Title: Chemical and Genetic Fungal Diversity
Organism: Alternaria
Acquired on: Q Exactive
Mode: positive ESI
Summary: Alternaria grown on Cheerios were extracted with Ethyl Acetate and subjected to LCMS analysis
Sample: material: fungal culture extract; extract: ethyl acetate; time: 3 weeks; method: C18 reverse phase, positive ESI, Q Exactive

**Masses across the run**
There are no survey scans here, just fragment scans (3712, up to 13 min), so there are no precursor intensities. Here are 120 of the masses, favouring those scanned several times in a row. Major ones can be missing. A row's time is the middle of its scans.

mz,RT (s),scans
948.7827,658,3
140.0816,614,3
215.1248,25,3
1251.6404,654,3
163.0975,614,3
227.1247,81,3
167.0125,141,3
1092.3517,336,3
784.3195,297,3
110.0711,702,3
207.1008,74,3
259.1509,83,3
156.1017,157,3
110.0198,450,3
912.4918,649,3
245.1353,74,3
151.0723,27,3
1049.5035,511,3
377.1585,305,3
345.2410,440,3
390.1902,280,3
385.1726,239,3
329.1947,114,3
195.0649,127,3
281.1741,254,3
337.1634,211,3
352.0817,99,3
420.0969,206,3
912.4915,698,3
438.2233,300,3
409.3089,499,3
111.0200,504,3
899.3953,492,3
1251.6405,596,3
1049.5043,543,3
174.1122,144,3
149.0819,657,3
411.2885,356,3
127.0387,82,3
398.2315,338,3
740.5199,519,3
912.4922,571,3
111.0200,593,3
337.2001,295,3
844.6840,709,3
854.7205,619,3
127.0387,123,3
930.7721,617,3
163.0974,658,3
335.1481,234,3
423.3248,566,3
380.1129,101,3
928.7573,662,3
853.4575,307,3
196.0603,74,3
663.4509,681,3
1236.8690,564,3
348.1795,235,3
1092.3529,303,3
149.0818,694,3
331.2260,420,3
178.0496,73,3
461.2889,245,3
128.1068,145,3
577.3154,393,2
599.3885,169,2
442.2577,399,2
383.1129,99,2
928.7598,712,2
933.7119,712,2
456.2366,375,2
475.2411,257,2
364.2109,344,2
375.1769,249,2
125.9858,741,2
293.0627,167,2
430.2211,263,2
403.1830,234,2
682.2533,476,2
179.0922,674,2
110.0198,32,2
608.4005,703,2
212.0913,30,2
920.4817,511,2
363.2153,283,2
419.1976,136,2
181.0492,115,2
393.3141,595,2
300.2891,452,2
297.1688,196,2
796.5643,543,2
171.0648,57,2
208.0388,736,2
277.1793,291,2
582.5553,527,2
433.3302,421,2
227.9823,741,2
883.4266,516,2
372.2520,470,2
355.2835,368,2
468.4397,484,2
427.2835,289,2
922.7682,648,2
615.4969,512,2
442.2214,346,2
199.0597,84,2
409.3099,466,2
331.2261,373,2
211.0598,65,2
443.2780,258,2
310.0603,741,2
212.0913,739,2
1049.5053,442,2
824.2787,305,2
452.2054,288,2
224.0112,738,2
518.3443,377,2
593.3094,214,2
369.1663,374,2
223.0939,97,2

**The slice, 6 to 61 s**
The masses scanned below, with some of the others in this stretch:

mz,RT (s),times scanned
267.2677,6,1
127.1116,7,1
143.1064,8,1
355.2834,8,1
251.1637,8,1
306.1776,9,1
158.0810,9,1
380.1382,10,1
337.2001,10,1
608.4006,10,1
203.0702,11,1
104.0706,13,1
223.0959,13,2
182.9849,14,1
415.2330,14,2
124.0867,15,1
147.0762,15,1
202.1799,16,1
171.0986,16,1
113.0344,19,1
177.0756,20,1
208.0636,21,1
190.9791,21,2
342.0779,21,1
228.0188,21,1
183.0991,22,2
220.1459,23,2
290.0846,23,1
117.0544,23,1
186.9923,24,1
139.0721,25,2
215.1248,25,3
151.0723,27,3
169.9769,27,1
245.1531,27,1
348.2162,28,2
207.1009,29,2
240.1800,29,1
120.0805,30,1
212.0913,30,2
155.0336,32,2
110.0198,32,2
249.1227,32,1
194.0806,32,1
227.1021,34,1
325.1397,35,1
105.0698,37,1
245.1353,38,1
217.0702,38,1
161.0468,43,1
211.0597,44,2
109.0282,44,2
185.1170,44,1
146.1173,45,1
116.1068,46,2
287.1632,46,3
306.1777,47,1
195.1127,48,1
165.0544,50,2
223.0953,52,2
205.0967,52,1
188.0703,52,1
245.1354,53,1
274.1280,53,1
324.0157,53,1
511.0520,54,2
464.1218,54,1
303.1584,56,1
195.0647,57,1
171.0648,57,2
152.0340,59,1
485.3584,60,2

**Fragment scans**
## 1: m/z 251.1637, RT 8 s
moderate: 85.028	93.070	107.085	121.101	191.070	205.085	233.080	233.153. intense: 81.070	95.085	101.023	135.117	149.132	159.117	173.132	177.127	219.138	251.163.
The ion is C15H23O3+. Confidence 1.00.
Annotated peaks:
- 251.163 C15H23O3+ precursor
- 233.153 C15H21O2+ (loss of H2O)
- 219.138 C14H19O2+ (loss of CH4O)
- 177.127 C12H17O+ (loss of C3H6O2)
- 173.132 C13H17+ (loss of C2H6O3)
- 159.117 C12H15+ (loss of C3H8O3)
- 149.132 C11H17+
- 135.117 C10H15+
- 121.101 C9H13+
- 107.085 C8H11+
- 101.023 C4H5O3+
- 95.085 C7H11+
- 93.070 C7H9+
- 85.028 C4H5O2+
- 81.070 C6H9+

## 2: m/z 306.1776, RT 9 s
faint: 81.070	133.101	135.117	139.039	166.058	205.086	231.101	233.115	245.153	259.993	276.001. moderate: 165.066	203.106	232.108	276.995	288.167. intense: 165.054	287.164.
By mass alone: 139.039 C7H7O3+, 135.117 C10H15+, 133.101 C10H13+, 81.070 C6H9+. No formula scored well. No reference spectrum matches.

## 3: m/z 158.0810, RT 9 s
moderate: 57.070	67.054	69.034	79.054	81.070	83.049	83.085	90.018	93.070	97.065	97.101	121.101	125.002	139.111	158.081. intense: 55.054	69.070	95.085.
The ion is C7H12NO3+. Confidence 0.99.
Annotated peaks:
- 158.081 C7H12NO3+ precursor
- 97.065 C6H9O+ (loss of CH3NO2)
- 90.018 C2H4NO3+ (loss of C5H8)
- 83.085 C6H11+ (loss of CHNO3)
- 83.049 C5H7O+ (loss of C2H5NO2)
- 81.070 C6H9+ (loss of CH3NO3)
- 79.054 C6H7+ (loss of CH5NO3)
- 69.070 C5H9+ (loss of C2H3NO3)
- 69.034 C4H5O+ (loss of C3H7NO2)
- 67.054 C5H7+ (loss of C2H5NO3)
- 57.070 C4H9+
- 55.054 C4H7+

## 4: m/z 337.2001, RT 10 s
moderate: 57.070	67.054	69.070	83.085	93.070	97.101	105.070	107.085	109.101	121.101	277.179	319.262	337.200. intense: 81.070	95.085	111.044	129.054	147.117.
Best ion formula, uncertain: C19H29O5+. Confidence 0.84.
Annotated peaks:
- 337.200 C19H29O5+ precursor
- 277.179 C17H25O3+ (loss of C2H4O2)
- 147.117 C11H15+
- 129.054 C6H9O3+
- 121.101 C9H13+
- 111.044 C6H7O2+
- 109.101 C8H13+
- 107.085 C8H11+
- 105.070 C8H9+
- 97.101 C7H13+
- 95.085 C7H11+
- 93.070 C7H9+
- 83.085 C6H11+
- 81.070 C6H9+
- 69.070 C5H9+
- 67.054 C5H7+
- 57.070 C4H9+

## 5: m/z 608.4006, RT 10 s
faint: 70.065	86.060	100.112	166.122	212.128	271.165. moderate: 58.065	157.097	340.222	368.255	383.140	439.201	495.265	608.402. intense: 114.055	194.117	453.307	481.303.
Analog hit: Destruxin B | CCC(C)C1NC(=O)C2CCCN2C(=O)C(CC(C)C)OC(=O)CCNC(=O)C(C)N(C)C(=O)C(C(C)C)N(C)C1=O | [M+H]+ | delta +14.0157 | +CH2. 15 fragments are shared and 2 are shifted. Formula C31H53N5O7, [M+H]+. The formula is firmer than the structure.
Annotated peaks:
- 608.402 C31H54N5O7+ precursor
- 453.307 C23H41N4O5+
- 368.255 C19H34N3O4+
- 340.222 C17H30N3O4+
- 271.165 C13H23N2O4+
- 212.128 C11H18NO3+
- 194.117 C11H16NO2+
- 166.122 C10H16NO+
- 157.097 C7H13N2O2+
- 114.055 C5H8NO2+
- 100.112 C6H14N+
- 86.060 C4H8NO+
- 70.065 C4H8N+
- 58.065 C3H8N+

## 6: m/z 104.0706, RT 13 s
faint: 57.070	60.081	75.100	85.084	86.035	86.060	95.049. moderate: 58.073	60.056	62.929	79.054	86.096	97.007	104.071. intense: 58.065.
C4H10NO2+; most likely C4H9NO2 as [M+H]+. No structure assigned.

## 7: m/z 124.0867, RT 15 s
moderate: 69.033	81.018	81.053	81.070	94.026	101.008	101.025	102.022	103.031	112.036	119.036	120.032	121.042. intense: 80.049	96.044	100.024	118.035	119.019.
The ion is C6H10N3+. This scan alone may not settle the call.

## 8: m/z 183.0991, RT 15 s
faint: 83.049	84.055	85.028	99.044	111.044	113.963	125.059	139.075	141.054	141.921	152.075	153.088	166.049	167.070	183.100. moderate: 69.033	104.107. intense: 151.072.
The ion is C6H11N6O+. Possibly formed in the source. Confidence 0.95.
Annotated peaks:
- 183.100 C6H11N6O+ precursor
- 84.055 C3H6N3+ (loss of C3H5N3O)

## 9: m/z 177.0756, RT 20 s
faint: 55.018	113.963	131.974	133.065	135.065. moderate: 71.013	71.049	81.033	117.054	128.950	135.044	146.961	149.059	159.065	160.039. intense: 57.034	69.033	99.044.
C7H13O5+; most likely C7H12O5 as [M+H]+. No structure assigned. Confidence 0.95.
Annotated peaks:
- 159.065 C7H11O4+ (loss of H2O)
- 135.065 C5H11O4+ (loss of C2H2O)
- 117.054 C5H9O3+ (loss of C2H4O2)
- 99.044 C5H7O2+ (loss of C2H6O3)
- 81.033 C5H5O+
- 71.049 C4H7O+
- 71.013 C3H3O2+
- 69.033 C4H5O+
- 57.034 C3H5O+
- 55.018 C3H3O+

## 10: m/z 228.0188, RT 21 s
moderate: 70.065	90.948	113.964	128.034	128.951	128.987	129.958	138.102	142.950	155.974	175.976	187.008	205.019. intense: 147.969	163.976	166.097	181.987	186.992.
Reads as inorganic or metal-containing ion. Confidence 0.80.

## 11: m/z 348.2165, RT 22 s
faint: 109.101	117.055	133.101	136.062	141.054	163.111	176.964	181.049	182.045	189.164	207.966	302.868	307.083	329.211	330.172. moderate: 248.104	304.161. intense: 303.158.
The ion is C20H30NO4+. Confidence 0.96.
Annotated peaks:
- 303.158 C18H23O4+ (loss of C2H7N)
- 248.104 C14H16O4+•
- 181.049 C9H9O4+
- 163.111 C11H15O+
- 117.055 C5H9O3+
- 109.101 C8H13+

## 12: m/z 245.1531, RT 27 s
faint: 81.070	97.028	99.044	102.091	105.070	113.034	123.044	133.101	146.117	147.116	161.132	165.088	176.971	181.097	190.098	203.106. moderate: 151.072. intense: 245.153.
Mass differences fit C3H6 to 203.106. By mass alone: 161.132 C12H17+, 147.116 C11H15+, 133.101 C10H13+, 123.044 C7H7O2+, 105.070 C8H9+, 99.044 C5H7O2+, 97.028 C5H5O2+, 81.070 C6H9+. No formula scored well. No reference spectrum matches.

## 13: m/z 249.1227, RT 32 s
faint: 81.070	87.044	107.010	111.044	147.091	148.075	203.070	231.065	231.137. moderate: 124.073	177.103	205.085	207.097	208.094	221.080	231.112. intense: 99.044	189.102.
Best ion formula, uncertain: C13H17N2O3+. Confidence 0.81.
Annotated peaks:
- 231.112 C13H15N2O2+ (loss of H2O)
- 205.085 C12H13O3+ (loss of CH4N2)
- 203.070 C12H11O3+ (loss of CH6N2)
- 189.102 C11H13N2O+ (loss of C2H4O2)
- 177.103 C10H13N2O+ (loss of C3H4O2)
- 148.075 C9H10NO+
- 147.091 C9H11N2+
- 111.044 C6H7O2+
- 99.044 C5H7O2+
- 87.044 C4H7O2+
- 81.070 C6H9+

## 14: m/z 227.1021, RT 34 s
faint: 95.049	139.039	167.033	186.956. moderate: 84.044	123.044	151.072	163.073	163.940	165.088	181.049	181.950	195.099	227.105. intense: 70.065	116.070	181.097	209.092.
C10H15N2O4+; most likely C10H14N2O4 as [M+H]+. No structure assigned. Confidence 0.89.
Annotated peaks:
- 209.092 C10H13N2O3+ (loss of H2O)
- 181.097 C9H13N2O2+ (loss of CH2O2)
- 181.049 C9H9O4+ (loss of CH6N2)
- 167.033 C8H7O4+ (loss of C2H8N2)
- 139.039 C7H7O3+ (loss of C3H8N2O)
- 123.044 C7H7O2+
- 116.070 C5H10NO2+
- 95.049 C6H7O+
- 84.044 C4H6NO+
- 70.065 C4H8N+
Structure candidates for C10H14N2O4 [M+H]+, most likely first:
- PyroGlu-Pro, O=C1CCC(C(=O)N2CCCC2C(=O)O)N1: 0.10
- Cyclo(Pro-Glu), O=C(O)CCC1NC(=O)C2CCCN2C1=O: 0.04
- none of these: 0.86

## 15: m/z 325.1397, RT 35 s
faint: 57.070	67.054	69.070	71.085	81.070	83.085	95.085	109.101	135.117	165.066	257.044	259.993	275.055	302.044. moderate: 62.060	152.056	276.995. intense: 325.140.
The ion is C18H22NaO4+. Another ion of the same compound would help confirm this.

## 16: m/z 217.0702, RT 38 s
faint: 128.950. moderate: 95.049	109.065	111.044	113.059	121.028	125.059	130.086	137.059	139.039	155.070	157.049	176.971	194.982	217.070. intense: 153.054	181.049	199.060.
C9H13O6+; most likely C9H12O6 as [M+H]+. No structure assigned. Confidence 0.97.
Annotated peaks:
- 217.070 C9H13O6+ precursor
- 199.060 C9H11O5+ (loss of H2O)
- 181.049 C9H9O4+ (loss of 2 H2O)
- 157.049 C7H9O4+ (loss of C2H4O2)
- 155.070 C8H11O3+ (loss of CH2O3)
- 153.054 C8H9O3+ (loss of CH2O2 + H2O)
- 139.039 C7H7O3+ (loss of C2H6O3)
- 137.059 C8H9O2+ (loss of CH4O4)
- 125.059 C7H9O2+ (loss of C2H4O4)
- 121.028 C7H5O2+
- 113.059 C6H9O2+
- 111.044 C6H7O2+
- 109.065 C7H9O+
- 95.049 C6H7O+
Structure candidates for C9H12O6 [M+H]+, most likely first:
- COC1=CC(=O)OC2C(O)OCC(O)C12: 0.20
- COC1=CC(=O)OC(C(O)CC(=O)O)C1 (in silico): 0.03
- none of these: 0.77

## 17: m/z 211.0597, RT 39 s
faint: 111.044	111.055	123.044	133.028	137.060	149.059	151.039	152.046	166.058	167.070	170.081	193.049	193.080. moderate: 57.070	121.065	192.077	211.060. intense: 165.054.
The ion is C10H11O5+. Confidence 1.00.
Annotated peaks:
- 211.060 C10H11O5+ precursor
- 193.049 C10H9O4+ (loss of H2O)
- 165.054 C9H9O3+ (loss of CH2O2)
- 151.039 C8H7O3+ (loss of C2H4O2)
- 133.028 C8H5O2+ (loss of C2H6O3)
- 121.065 C8H9O+ (loss of C2H2O4)

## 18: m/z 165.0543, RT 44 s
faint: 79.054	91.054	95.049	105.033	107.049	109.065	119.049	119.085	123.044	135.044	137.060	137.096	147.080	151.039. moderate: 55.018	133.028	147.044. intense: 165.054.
The ion is C9H9O3+. Confidence 1.00.
Annotated peaks:
- 165.054 C9H9O3+ precursor
- 151.039 C8H7O3+ (loss of CH2)
- 147.044 C9H7O2+ (loss of H2O)
- 137.060 C8H9O2+ (loss of CO)
- 135.044 C8H7O2+ (loss of CH2O)
- 133.028 C8H5O2+ (loss of CH4O)
- 123.044 C7H7O2+ (loss of C2H2O)
- 119.049 C8H7O+ (loss of CH2O2)
- 109.065 C7H9O+ (loss of C2O2)
- 107.049 C7H7O+ (loss of C2H2O2)
- 105.033 C7H5O+ (loss of C2H4O2)
- 95.049 C6H7O+ (loss of C3H2O2)
- 91.054 C7H7+ (loss of C2H2O3)
- 79.054 C6H7+ (loss of C3H2O3)
- 55.018 C3H3O+

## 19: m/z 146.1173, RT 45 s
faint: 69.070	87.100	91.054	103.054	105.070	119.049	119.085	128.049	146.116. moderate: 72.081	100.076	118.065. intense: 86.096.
The ion is C7H16NO2+. Confidence 1.00.
Annotated peaks:
- 146.116 C7H16NO2+ precursor
- 100.076 C5H10NO+ (loss of C2H6O)
- 86.096 C5H12N+ (loss of C2H4O2)
- 72.081 C4H10N+ (loss of C3H6O2)
- 69.070 C5H9+ (loss of C2H7NO2)

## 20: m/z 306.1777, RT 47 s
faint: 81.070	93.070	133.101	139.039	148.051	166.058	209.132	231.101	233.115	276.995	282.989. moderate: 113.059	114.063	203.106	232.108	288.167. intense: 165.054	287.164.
By mass alone: 139.039 C7H7O3+, 133.101 C10H13+, 113.059 C6H9O2+, 93.070 C7H9+, 81.070 C6H9+. No formula scored well. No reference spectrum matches.

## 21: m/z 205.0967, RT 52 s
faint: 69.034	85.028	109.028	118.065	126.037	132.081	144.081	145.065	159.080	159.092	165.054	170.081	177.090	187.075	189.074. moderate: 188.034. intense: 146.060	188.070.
C11H12N2O2, [M+H]+: Tryptophan or an isomer (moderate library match). NC(Cc1c[nH]c2ccccc12)C(=O)O Alternative with the same formula: O=C(O)CNCc1c[nH]c2ccccc12.
Annotated peaks:
- 188.070 C11H10NO2+ (loss of NH3)
- 159.092 C10H11N2+ (loss of CH2O2)
- 146.060 C9H8NO+ (loss of C2H5NO)
- 144.081 C10H10N+ (loss of CH3NO2)
- 132.081 C9H10N+ (loss of C2H3NO2)
- 118.065 C8H8N+ (loss of C3H5NO2)

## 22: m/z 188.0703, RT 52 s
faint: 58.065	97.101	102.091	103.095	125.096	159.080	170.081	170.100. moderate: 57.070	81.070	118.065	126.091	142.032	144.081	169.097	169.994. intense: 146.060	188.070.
Appears at about the same time as scan 21, and the two masses fit one molecule, C11H12N2O2, as [M+H]+ there and [M+H-NH3]+ here. So this ion is probably C11H10NO2+.
Annotated peaks:
- 188.070 C11H10NO2+ precursor
- 146.060 C9H8NO+ (loss of C2H2O)
- 144.081 C10H10N+ (loss of CO2)
- 118.065 C8H8N+ (loss of C3H2O2)

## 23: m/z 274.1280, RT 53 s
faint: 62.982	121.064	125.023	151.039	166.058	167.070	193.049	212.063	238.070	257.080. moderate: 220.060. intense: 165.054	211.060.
C12H20NO6+; most likely C12H16O6 as [M+NH4]+. No structure assigned. Confidence 0.88.
Annotated peaks:
- 211.060 C10H11O5+
- 165.054 C9H9O3+

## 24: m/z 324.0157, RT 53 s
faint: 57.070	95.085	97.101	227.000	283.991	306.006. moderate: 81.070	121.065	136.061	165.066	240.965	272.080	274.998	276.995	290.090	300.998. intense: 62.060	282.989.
Likely iron adduct ion: FeC12H14NO6+. Confidence 0.54.

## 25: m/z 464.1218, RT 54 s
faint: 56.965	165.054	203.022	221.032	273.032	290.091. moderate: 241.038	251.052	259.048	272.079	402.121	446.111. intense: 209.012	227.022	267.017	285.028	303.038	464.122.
Mass differences fit H2O to 446.111. Candidate ion formulas, none certain: C18H26NO11S+ 0.11. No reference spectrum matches.

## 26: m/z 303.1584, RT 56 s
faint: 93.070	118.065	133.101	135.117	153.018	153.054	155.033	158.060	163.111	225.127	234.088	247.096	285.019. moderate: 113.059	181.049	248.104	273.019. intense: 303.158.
Best ion formula, uncertain: C18H23O4+. Confidence 0.62.
Annotated peaks:
- 303.158 C18H23O4+ precursor
- 248.104 C14H16O4+•
- 247.096 C14H15O4+ (loss of C4H8)
- 234.088 C13H14O4+•
- 225.127 C16H17O+ (loss of C2H6O3)
- 181.049 C9H9O4+
- 163.111 C11H15O+
- 155.033 C7H7O4+
- 153.054 C8H9O3+
- 153.018 C7H5O4+
- 135.117 C10H15+
- 133.101 C10H13+
- 113.059 C6H9O2+
- 93.070 C7H9+

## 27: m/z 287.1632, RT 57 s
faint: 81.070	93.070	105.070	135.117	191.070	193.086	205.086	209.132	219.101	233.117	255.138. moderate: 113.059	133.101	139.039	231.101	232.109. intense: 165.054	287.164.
The ion is C18H23O3+. Confidence 0.99.
Annotated peaks:
- 287.164 C18H23O3+ precursor
- 255.138 C17H19O2+ (loss of CH4O)
- 233.117 C14H17O3+ (loss of C4H6)
- 232.109 C14H16O3+•
- 231.101 C14H15O3+ (loss of C4H8)
- 219.101 C13H15O3+ (loss of C5H8)
- 209.132 C16H17+ (loss of C2H6O3)
- 205.086 C12H13O3+ (loss of C6H10)
- 193.086 C11H13O3+ (loss of C7H10)
- 191.070 C11H11O3+ (loss of C7H12)
- 165.054 C9H9O3+
- 139.039 C7H7O3+
- 135.117 C10H15+
- 133.101 C10H13+
- 113.059 C6H9O2+
- 105.070 C8H9+
- 93.070 C7H9+
- 81.070 C6H9+

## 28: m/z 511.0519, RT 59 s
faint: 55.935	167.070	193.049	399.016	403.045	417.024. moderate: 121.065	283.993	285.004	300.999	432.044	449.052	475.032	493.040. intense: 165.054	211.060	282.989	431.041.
Mass differences fit H2O to 493.040, 2 H2O to 475.032. By mass alone: 121.065 C8H9O+. No formula scored well. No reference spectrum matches.

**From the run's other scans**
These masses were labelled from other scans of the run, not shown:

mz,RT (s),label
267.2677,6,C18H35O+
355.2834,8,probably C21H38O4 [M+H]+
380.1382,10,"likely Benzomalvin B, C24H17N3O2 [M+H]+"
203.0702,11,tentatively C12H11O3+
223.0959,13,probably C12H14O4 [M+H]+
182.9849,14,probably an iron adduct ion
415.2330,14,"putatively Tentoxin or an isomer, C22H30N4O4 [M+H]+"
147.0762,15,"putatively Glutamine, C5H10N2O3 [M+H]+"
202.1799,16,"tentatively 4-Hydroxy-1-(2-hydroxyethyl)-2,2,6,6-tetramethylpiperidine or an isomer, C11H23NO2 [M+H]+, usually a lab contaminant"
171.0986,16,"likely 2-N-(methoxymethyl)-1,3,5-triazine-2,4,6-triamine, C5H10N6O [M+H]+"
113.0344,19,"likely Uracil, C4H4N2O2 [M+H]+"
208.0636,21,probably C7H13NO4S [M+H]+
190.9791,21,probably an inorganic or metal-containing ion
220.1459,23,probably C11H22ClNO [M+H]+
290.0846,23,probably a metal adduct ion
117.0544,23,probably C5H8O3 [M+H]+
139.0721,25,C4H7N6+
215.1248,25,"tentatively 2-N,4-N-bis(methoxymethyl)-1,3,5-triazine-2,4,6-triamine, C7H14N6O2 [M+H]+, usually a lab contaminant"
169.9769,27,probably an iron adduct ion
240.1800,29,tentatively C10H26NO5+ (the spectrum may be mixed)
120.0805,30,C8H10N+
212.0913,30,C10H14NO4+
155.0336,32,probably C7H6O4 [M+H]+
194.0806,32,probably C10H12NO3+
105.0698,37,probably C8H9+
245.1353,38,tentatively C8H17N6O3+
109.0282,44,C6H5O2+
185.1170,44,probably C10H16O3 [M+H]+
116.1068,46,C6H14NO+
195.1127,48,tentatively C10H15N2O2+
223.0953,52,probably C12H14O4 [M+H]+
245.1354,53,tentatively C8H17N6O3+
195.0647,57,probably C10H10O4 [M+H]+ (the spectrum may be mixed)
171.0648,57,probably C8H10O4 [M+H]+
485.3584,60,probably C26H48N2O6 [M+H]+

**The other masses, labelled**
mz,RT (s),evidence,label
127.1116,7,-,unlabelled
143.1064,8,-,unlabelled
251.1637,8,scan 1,C15H23O3+
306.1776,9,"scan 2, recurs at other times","unlabelled (perhaps background, or a peak's tail)"
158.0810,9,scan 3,C7H12NO3+
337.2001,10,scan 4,tentatively C19H29O5+
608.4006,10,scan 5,probably C31H53N5O7 [M+H]+
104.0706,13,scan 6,probably C4H9NO2 [M+H]+
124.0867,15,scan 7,probably C6H10N3+
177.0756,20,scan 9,probably C7H12O5 [M+H]+
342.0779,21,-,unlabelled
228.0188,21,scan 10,probably an inorganic or metal-containing ion
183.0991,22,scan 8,probably C6H11N6O+
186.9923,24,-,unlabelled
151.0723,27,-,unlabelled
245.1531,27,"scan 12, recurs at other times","unlabelled (perhaps background, or a peak's tail)"
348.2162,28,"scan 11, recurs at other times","C20H30NO4+ (perhaps background, or a peak's tail)"
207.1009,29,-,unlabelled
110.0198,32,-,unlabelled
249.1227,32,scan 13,tentatively C13H17N2O3+
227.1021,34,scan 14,probably C10H14N2O4 [M+H]+
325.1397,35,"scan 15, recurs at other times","probably C18H22NaO4+ (perhaps background, or a peak's tail)"
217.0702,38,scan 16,probably C9H12O6 [M+H]+
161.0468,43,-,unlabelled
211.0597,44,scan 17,C10H11O5+
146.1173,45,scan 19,C7H16NO2+
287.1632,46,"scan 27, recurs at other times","C18H23O3+ (perhaps background, or a peak's tail)"
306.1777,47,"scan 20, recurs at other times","unlabelled (perhaps background, or a peak's tail)"
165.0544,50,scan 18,C9H9O3+
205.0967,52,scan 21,"tentatively Tryptophan or an isomer, C11H12N2O2 [M+H]+"
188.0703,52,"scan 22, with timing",probably [M+H-NH3]+ of the molecule that gives 205.0967 (tentatively Tryptophan or an isomer)
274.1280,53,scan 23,probably C12H16O6 [M+NH4]+
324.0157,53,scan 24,probably an iron adduct ion
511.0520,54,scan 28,unlabelled
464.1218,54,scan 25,unlabelled
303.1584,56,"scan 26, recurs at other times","tentatively C18H23O4+ (perhaps background, or a peak's tail)"
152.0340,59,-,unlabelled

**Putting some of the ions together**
- At 52 s, 2 masses probably come from one molecule, tentatively Tryptophan or an isomer (C11H12N2O2): 205.0967 [M+H]+ and 188.0703 [M+H-NH3]+.